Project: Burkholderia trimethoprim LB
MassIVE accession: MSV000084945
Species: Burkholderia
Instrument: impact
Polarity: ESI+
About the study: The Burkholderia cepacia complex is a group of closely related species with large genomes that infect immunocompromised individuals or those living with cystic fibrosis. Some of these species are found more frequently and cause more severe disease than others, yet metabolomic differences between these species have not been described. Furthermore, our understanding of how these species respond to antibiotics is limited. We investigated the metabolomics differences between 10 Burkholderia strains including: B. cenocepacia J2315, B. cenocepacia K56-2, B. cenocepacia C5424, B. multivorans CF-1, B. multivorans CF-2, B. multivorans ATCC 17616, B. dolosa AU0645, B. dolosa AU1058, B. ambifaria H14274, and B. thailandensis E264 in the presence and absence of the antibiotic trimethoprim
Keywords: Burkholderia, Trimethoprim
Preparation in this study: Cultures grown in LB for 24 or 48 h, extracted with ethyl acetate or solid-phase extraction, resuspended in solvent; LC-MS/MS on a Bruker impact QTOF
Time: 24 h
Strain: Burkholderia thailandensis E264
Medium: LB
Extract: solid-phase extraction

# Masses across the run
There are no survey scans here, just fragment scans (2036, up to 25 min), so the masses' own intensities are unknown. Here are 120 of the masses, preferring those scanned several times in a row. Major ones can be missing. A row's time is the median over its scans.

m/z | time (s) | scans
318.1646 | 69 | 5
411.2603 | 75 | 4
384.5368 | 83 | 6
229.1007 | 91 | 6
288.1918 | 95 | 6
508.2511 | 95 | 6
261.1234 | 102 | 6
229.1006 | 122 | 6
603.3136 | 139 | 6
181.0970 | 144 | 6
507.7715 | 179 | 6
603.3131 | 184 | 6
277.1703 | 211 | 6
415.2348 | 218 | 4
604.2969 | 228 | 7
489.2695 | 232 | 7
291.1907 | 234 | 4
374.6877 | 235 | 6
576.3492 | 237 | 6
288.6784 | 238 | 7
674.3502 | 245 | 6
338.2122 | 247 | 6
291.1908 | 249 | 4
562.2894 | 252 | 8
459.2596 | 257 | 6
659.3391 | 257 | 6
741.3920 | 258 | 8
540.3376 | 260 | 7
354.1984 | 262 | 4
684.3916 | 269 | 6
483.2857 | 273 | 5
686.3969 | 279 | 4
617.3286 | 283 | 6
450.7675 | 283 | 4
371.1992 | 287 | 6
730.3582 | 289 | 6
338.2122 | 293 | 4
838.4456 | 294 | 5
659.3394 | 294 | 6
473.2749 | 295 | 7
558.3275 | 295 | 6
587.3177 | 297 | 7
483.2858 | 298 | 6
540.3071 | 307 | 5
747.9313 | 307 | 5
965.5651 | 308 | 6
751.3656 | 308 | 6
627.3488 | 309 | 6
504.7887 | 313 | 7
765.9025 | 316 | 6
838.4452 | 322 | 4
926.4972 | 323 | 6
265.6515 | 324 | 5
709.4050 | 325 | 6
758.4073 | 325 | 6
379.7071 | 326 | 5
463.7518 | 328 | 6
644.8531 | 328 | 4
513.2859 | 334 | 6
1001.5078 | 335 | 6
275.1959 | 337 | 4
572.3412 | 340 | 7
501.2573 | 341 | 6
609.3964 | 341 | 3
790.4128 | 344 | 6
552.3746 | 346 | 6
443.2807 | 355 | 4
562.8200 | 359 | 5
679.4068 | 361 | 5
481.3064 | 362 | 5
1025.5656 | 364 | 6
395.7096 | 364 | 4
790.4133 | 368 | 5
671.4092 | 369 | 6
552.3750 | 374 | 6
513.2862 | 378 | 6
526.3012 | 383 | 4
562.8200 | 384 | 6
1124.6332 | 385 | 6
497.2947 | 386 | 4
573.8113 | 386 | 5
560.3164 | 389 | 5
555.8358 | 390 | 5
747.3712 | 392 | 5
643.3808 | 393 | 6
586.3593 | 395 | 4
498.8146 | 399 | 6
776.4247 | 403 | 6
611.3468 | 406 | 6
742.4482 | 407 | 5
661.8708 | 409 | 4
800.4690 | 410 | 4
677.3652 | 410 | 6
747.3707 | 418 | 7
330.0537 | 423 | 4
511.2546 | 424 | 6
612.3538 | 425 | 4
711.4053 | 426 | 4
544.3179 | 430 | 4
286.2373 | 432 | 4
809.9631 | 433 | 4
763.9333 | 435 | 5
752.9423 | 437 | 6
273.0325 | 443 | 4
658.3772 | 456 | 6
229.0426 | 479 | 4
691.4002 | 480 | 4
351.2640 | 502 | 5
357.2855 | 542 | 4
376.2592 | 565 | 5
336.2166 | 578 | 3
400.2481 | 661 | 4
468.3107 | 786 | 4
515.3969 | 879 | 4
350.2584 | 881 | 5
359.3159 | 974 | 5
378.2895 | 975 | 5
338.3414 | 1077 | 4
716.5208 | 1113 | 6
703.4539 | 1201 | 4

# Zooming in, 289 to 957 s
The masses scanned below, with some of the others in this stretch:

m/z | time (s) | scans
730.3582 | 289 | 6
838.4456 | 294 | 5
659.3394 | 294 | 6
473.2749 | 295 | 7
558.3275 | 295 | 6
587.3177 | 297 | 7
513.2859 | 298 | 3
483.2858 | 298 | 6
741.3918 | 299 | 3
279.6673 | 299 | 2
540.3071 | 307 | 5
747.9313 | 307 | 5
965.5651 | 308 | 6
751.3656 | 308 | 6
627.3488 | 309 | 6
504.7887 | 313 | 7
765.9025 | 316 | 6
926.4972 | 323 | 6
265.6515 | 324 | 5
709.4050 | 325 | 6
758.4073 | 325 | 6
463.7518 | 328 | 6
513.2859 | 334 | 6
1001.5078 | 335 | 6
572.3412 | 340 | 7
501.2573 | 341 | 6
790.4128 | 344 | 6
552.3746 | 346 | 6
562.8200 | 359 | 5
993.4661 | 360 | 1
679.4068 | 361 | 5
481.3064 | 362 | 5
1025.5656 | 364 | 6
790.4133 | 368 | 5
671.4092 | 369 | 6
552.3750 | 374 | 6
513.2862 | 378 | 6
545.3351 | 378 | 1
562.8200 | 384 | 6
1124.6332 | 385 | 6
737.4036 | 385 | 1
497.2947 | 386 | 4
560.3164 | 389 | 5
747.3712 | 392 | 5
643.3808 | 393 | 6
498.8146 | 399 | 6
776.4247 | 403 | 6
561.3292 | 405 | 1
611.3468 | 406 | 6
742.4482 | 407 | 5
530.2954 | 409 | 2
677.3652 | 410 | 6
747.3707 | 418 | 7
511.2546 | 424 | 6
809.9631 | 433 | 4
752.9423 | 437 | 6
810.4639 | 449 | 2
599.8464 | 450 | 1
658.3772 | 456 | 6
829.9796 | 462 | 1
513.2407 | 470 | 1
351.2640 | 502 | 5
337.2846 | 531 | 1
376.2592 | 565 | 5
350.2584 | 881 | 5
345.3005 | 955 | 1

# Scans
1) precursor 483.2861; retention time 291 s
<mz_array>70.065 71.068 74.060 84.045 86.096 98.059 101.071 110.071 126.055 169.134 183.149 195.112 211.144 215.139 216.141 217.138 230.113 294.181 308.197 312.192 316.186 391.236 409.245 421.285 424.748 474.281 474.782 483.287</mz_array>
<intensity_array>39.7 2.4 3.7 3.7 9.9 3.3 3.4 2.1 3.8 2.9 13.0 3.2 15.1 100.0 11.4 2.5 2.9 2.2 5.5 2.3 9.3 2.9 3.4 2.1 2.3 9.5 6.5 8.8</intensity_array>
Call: Low-mass fragments fit 86.096 C5H12N+, 70.065 C4H8N+. No confident formula. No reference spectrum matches.

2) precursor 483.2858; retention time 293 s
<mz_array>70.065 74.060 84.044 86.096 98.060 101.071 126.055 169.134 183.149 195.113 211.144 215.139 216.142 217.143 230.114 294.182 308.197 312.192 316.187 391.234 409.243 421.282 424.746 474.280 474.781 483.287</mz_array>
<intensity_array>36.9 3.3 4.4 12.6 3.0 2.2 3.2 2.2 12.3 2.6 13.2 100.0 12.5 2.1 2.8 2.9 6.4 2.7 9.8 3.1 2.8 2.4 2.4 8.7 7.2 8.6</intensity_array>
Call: Low-mass fragments fit 86.096 C5H12N+, 70.065 C4H8N+. No confident formula. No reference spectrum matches.

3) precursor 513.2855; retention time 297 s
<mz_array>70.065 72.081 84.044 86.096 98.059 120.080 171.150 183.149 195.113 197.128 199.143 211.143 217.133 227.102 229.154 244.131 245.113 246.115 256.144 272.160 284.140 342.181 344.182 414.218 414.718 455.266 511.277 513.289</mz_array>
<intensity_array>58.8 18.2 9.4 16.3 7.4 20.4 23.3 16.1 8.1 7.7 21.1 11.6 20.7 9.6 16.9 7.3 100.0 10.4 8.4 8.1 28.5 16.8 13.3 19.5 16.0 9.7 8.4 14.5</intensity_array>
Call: Low-mass fragments fit 171.150 C9H19N2O+, 86.096 C5H12N+, 84.044 C4H6NO+, 72.081 C4H10N+, 70.065 C4H8N+. No confident formula. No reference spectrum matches.

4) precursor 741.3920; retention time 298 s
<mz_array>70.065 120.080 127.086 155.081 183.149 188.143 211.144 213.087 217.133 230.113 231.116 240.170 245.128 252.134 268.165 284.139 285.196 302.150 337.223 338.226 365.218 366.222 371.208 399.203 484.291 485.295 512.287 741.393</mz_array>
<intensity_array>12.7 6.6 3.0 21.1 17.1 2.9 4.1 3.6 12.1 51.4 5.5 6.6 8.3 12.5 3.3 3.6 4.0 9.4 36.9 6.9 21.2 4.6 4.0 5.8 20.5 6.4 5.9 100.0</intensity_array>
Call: Likely formula C36H52N8O9 ([M+H]+, ion C36H53N8O9+).
Peaks: 741.393 C36H53N8O9+ (precursor); 302.150 C16H20N3O3+; 285.196 C18H25N2O+; 284.139 C16H18N3O2+; 268.165 C13H22N3O3+; 252.134 C12H18N3O3+; 245.128 C14H17N2O2+; 240.170 C12H22N3O2+; 230.113 C9H16N3O4+; 217.133 C13H17N2O+; 213.087 C9H13N2O4+; 188.143 C13H18N+; 155.081 C7H11N2O2+; 127.086 C6H11N2O+; 70.065 C4H8N+
Structure candidates for C36H52N8O9 [M+H]+, most likely first: CCC(C)C(NC(=O)C1CCCN1C(=O)CNC(=O)C1CCCN1C(=O)C(N)Cc1ccccc1)C(=O)N1CCCC1C(=O)NC(CC(N)=O)C(=O)O, p=47%; other, p=53%

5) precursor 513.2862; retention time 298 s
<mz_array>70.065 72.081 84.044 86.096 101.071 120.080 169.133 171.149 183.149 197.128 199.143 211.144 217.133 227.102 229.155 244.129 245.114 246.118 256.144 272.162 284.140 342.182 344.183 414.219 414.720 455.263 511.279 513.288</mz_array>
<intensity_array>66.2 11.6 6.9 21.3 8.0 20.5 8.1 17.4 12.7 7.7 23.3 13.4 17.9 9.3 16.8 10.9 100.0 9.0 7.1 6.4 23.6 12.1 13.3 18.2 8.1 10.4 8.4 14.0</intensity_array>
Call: Low-mass fragments fit 101.071 C4H9N2O+, 86.096 C5H12N+, 84.044 C4H6NO+, 72.081 C4H10N+, 70.065 C4H8N+. No confident formula. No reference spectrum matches.

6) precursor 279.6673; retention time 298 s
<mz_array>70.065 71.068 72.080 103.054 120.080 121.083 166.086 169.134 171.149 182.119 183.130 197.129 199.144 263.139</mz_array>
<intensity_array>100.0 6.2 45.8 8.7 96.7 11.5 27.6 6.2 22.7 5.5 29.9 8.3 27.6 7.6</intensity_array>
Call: Low-mass fragments fit 72.080 C4H10N+, 70.065 C4H8N+. No confident formula. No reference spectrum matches.

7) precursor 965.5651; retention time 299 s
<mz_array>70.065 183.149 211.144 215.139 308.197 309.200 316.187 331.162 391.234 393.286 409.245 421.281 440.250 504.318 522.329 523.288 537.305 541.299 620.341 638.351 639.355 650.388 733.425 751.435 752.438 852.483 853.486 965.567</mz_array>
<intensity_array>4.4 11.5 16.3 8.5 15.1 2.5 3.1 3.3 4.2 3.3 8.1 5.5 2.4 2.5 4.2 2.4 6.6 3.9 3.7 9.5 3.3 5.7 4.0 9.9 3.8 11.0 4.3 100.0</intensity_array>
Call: [M+H]+ of C45H76N10O13; a weak lead is CCC(C)C(N)C(=O)N1CCCC1C(=O)N1CCCC1C(=O)NC(CC(C)C)C(=O)NC(C(=O)NC(CCC(N)=O)C(=O)NC(C(=O)N1CCCC1C(=O)NC(C(=O)O)C(C)C)C(C)O)C(C)O or something close to it. Likely class: Polypeptides.
Peaks: 965.567 C45H77N10O13+ (precursor); 308.197 C16H26N3O3+; 215.139 C10H19N2O3+; 70.065 C4H8N+

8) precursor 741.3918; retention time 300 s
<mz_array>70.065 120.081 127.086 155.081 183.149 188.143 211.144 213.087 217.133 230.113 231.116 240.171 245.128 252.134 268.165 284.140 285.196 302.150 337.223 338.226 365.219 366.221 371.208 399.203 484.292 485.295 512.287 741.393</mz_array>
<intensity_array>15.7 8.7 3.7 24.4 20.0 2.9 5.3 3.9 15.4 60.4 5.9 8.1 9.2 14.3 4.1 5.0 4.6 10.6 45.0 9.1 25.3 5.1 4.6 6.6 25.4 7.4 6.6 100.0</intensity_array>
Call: Likely formula C36H52N8O9 ([M+H]+, ion C36H53N8O9+).
Peaks: 741.393 C36H53N8O9+ (precursor); 371.208 C20H27N4O3+; 302.150 C16H20N3O3+; 285.196 C18H25N2O+; 284.140 C16H18N3O2+; 268.165 C13H22N3O3+; 252.134 C12H18N3O3+; 245.128 C14H17N2O2+; 240.171 C12H22N3O2+; 217.133 C13H17N2O+; 213.087 C9H13N2O4+; 188.143 C13H18N+; 155.081 C7H11N2O2+; 127.086 C6H11N2O+; 70.065 C4H8N+
Structure candidates for C36H52N8O9 [M+H]+, most likely first: CCC(C)C(NC(=O)C1CCCN1C(=O)CNC(=O)C1CCCN1C(=O)C(N)Cc1ccccc1)C(=O)N1CCCC1C(=O)NC(CC(N)=O)C(=O)O, p=47%; other, p=53%

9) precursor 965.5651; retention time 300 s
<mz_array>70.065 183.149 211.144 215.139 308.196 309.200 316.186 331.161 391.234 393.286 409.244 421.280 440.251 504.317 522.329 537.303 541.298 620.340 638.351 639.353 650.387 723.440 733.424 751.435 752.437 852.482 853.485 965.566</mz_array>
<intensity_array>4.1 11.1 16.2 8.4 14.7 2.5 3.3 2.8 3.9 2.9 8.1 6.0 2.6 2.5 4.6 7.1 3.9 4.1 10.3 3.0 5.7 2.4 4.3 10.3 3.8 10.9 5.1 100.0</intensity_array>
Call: [M+H]+ of C45H76N10O13; a weak lead is CCC(C)C(N)C(=O)N1CCCC1C(=O)N1CCCC1C(=O)NC(CC(C)C)C(=O)NC(C(=O)NC(CCC(N)=O)C(=O)NC(C(=O)N1CCCC1C(=O)NC(C(=O)O)C(C)C)C(C)O)C(C)O or something close to it.
Peaks: 965.566 C45H77N10O13+ (precursor); 308.196 C16H26N3O3+; 215.139 C10H19N2O3+; 70.065 C4H8N+

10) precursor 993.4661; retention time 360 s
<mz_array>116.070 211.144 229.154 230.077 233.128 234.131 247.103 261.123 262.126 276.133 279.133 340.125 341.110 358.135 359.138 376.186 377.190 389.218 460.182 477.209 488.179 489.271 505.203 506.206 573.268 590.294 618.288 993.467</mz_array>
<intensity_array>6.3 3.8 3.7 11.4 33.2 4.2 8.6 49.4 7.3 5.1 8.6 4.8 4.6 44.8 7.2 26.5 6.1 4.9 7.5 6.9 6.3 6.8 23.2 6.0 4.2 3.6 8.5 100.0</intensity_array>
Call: Likely formula C47H64N10O14 ([M+H]+, ion C47H65N10O14+).
Peaks: 993.467 C47H65N10O14+ (precursor); 279.133 C14H19N2O4+; 276.133 C14H18N3O3+; 261.123 C14H17N2O3+; 247.103 C8H15N4O5+; 233.128 C13H17N2O2+; 116.070 C5H10NO2+

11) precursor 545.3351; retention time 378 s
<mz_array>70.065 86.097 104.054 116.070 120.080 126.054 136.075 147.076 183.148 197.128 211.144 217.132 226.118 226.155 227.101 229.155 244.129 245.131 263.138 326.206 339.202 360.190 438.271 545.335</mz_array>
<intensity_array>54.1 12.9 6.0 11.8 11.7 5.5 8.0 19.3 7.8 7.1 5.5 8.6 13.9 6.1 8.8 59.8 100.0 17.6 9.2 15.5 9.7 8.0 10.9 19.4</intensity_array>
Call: Low-mass fragments fit 147.076 C5H11N2O3+, 116.070 C5H10NO2+, 86.097 C5H12N+, 70.065 C4H8N+. No confident formula. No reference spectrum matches.

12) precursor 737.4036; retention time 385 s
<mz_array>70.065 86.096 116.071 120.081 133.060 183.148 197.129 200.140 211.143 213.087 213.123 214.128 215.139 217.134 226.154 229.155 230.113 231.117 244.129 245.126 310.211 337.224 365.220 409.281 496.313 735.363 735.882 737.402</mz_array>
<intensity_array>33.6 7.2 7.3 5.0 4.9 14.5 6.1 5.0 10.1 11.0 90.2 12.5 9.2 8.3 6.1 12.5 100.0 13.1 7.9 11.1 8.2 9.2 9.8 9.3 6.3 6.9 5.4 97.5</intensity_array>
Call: Low-mass fragments fit 116.071 C5H10NO2+, 86.096 C5H12N+, 70.065 C4H8N+. No confident formula. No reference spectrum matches.

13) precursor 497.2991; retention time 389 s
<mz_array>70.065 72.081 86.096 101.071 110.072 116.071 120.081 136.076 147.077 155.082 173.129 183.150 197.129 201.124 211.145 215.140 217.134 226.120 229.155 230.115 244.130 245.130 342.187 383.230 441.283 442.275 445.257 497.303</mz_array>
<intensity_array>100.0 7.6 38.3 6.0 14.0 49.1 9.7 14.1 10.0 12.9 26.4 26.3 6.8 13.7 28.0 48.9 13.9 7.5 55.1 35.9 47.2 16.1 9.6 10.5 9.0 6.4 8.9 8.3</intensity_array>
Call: Tentative composition C24H41N4O7+.
Peaks: 244.130 C10H18N3O4+; 217.134 C13H17N2O+; 215.140 C10H19N2O3+; 201.124 C9H17N2O3+; 197.129 C10H17N2O2+; 173.129 C8H17N2O2+; 155.082 C7H11N2O2+; 147.077 C5H11N2O3+; 136.076 C8H10NO+; 116.071 C5H10NO2+; 110.072 C5H8N3+; 101.071 C4H9N2O+; 86.096 C5H12N+; 72.081 C4H10N+; 70.065 C4H8N+

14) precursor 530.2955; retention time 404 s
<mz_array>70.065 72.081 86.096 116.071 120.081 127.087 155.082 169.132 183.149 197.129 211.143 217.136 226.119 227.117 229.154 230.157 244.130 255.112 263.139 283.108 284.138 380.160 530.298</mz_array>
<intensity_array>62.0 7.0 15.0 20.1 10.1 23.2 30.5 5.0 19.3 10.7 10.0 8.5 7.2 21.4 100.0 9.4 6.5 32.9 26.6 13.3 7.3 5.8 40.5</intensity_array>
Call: Tentative composition C27H40N5O6+. This scan alone may not settle the call.
Peaks: 530.298 C27H40N5O6+ (precursor); 284.138 C16H18N3O2+; 283.108 C16H15N2O3+; 263.139 C14H19N2O3+; 255.112 C15H15N2O2+; 227.117 C14H15N2O+; 226.119 C10H16N3O3+; 197.129 C10H17N2O2+; 155.082 C7H11N2O2+; 127.087 C6H11N2O+; 116.071 C5H10NO2+; 86.096 C5H12N+; 72.081 C4H10N+; 70.065 C4H8N+
Structure candidates for C27H39N5O6 [M+H]+, most likely first: CCC(C)C(NC(=O)C1CCCN1C(=O)C(Cc1ccccc1)NC(=O)C1CCCN1C(=O)CN)C(=O)O, p=31%; CC(C)CC(NC(=O)C1CCCN1C(=O)C(Cc1ccccc1)NC(=O)C1CCCN1C(=O)CN)C(=O)O, p=13%; other, p=56%

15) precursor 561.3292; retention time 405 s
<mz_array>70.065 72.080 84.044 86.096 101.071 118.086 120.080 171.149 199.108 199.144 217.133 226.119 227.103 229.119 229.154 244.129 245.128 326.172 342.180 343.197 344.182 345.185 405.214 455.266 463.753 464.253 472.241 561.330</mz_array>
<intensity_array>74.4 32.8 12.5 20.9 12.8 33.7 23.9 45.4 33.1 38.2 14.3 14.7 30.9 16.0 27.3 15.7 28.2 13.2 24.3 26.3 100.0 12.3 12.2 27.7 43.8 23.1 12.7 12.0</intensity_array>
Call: Low-mass fragments fit 118.086 C5H12NO2+, 101.071 C4H9N2O+, 86.096 C5H12N+, 84.044 C4H6NO+, 72.080 C4H10N+, 70.065 C4H8N+. No confident formula. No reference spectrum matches.

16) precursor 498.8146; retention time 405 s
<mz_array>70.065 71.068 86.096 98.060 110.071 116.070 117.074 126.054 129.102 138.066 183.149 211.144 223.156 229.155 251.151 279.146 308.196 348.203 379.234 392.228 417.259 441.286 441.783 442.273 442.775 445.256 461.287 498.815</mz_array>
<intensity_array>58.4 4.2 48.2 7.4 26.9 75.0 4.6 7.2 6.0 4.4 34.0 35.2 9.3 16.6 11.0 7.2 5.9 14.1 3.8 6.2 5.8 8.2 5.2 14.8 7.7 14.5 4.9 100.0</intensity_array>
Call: Low-mass fragments fit 129.102 C6H13N2O+, 116.070 C5H10NO2+, 98.060 C5H8NO+, 86.096 C5H12N+, 70.065 C4H8N+. No confident formula. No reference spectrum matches.

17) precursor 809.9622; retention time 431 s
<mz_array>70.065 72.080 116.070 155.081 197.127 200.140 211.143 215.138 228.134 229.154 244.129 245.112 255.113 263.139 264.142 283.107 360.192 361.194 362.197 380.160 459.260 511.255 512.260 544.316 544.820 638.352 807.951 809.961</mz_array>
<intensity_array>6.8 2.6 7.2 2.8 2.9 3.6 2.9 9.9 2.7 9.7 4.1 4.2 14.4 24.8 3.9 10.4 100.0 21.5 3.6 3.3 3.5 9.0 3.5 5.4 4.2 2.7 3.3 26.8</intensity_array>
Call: Low-mass fragments fit 116.070 C5H10NO2+, 70.065 C4H8N+. No confident formula. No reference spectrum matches.

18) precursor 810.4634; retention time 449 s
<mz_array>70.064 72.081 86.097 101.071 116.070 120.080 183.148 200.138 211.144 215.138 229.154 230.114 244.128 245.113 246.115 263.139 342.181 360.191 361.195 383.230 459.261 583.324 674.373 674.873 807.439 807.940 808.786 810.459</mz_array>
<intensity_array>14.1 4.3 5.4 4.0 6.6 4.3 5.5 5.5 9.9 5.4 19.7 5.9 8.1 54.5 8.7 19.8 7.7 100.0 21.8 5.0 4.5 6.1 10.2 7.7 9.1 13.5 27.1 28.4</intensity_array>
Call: Low-mass fragments fit 116.070 C5H10NO2+, 86.097 C5H12N+, 70.064 C4H8N+. No confident formula. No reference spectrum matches.

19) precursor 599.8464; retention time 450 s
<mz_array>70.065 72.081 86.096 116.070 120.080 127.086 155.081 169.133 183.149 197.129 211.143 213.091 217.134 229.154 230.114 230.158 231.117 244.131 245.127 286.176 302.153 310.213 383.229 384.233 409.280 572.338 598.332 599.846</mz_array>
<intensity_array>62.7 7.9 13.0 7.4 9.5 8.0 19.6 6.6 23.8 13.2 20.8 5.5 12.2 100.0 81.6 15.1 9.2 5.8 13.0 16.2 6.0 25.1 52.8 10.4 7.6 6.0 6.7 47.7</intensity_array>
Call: Low-mass fragments fit 116.070 C5H10NO2+, 86.096 C5H12N+, 72.081 C4H10N+, 70.065 C4H8N+. No confident formula. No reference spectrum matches.

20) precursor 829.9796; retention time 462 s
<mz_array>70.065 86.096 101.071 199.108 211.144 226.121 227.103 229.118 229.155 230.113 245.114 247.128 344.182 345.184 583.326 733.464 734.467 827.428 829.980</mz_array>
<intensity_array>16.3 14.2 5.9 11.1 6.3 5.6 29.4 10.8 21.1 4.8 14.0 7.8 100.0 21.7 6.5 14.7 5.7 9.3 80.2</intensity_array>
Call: Low-mass fragments fit 101.071 C4H9N2O+, 86.096 C5H12N+, 70.065 C4H8N+. No confident formula. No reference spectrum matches.

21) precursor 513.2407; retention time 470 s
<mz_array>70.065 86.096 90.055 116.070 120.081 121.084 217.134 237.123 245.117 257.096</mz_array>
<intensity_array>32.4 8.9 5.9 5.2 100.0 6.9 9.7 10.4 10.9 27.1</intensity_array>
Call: Low-mass fragments fit 116.070 C5H10NO2+, 90.055 C3H8NO2+, 86.096 C5H12N+, 70.065 C4H8N+. Tentative formulas, best first: C19H37N4O12+ 0.11. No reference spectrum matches.

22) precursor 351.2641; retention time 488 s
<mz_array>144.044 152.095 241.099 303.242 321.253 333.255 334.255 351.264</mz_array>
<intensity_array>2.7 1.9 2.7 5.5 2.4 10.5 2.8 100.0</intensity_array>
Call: Ion formula C20H35N2O3+; adduct and structure open.

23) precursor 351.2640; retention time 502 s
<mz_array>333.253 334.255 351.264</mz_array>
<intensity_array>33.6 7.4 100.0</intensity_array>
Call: Ion formula C20H35N2O3+; adduct and structure open.
Peaks: 351.264 C20H35N2O3+ (precursor); 333.253 C20H33N2O2+

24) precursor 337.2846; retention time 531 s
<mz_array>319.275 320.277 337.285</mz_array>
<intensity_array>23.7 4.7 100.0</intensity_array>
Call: Ion formula C20H37N2O2+; adduct and structure open.
Peaks: 337.285 C20H37N2O2+ (precursor); 319.275 C20H35N2O+

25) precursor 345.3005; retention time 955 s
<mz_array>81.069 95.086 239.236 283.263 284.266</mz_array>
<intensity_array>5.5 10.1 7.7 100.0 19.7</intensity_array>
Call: [M+H]+ of C20H40O4; probably 2-(2-hydroxyethoxy)ethyl hexadecanoate, CCCCCCCCCCCCCCCC(=O)OCCOCCO or a near isomer. Likely class: Fatty Acyls.
Peaks: 283.263 C18H35O2+; 239.236 C16H31O+; 95.086 C7H11+; 81.069 C6H9+

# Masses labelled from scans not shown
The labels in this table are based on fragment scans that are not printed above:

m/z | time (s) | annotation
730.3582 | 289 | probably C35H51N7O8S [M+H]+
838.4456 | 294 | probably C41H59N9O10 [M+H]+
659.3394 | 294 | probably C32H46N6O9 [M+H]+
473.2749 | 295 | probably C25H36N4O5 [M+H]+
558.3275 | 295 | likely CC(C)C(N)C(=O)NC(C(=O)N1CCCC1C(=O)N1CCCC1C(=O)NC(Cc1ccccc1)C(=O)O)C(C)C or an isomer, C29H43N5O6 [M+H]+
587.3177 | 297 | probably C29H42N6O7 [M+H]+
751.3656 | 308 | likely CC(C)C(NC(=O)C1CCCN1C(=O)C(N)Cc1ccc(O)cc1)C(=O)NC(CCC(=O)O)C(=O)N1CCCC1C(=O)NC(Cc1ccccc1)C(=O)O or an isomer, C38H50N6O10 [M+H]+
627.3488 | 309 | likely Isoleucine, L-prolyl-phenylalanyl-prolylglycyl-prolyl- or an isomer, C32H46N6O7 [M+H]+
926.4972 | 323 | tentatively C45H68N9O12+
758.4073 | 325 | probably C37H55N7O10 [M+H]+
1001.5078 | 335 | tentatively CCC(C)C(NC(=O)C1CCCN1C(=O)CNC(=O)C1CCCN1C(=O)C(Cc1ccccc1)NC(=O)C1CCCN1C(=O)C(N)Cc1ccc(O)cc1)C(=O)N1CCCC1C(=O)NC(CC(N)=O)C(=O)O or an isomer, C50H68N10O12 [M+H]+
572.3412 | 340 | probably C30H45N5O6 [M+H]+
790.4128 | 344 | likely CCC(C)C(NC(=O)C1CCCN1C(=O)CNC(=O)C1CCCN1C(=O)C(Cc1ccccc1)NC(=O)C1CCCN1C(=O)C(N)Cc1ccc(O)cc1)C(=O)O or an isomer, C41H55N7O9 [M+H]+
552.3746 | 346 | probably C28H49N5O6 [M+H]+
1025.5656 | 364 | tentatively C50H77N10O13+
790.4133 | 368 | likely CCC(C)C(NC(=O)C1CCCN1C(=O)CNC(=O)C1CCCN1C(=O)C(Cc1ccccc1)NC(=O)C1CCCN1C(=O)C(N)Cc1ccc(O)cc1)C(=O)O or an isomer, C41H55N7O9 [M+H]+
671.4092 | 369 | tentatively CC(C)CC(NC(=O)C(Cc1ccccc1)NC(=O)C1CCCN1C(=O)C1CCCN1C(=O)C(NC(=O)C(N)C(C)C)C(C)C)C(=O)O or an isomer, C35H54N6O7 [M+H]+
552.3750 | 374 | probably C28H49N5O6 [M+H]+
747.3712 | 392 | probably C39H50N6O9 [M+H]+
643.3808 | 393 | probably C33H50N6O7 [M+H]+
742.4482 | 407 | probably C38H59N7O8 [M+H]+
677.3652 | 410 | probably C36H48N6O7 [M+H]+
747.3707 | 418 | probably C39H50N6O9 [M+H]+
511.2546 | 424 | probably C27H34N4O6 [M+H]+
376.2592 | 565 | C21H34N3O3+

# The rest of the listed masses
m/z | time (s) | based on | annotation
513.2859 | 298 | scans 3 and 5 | unassigned
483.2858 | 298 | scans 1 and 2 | unassigned
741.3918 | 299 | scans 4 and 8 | probably C36H52N8O9 [M+H]+
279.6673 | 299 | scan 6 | unassigned
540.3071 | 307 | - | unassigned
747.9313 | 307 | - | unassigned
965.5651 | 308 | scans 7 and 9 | tentatively CCC(C)C(N)C(=O)N1CCCC1C(=O)N1CCCC1C(=O)NC(CC(C)C)C(=O)NC(C(=O)NC(CCC(N)=O)C(=O)NC(C(=O)N1CCCC1C(=O)NC(C(=O)O)C(C)C)C(C)O)C(C)O or an isomer, C45H76N10O13 [M+H]+
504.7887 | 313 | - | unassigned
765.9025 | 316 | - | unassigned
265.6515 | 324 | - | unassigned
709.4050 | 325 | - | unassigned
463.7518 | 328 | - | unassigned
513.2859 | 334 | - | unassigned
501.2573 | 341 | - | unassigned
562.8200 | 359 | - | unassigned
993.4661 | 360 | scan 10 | probably C47H64N10O14 [M+H]+
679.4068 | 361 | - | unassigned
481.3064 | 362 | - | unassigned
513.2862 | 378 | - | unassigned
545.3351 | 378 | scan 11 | unassigned
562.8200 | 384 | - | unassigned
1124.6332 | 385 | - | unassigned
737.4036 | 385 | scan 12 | unassigned
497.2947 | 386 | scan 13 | tentatively C24H41N4O7+
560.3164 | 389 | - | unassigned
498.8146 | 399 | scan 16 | unassigned
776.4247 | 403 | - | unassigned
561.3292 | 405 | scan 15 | unassigned
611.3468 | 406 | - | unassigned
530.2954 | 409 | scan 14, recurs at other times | tentatively C27H40N5O6+ (perhaps background, or a peak's tail)
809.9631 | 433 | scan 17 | unassigned
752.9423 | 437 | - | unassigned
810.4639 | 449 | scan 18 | unassigned
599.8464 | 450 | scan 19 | unassigned
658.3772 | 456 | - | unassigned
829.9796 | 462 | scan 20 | unassigned
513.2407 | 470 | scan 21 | unassigned
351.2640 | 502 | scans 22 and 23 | probably C20H35N2O3+
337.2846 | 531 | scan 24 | C20H37N2O2+
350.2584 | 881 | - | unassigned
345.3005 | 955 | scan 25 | likely 2-(2-hydroxyethoxy)ethyl hexadecanoate or an isomer, C20H40O4 [M+H]+, usually a lab contaminant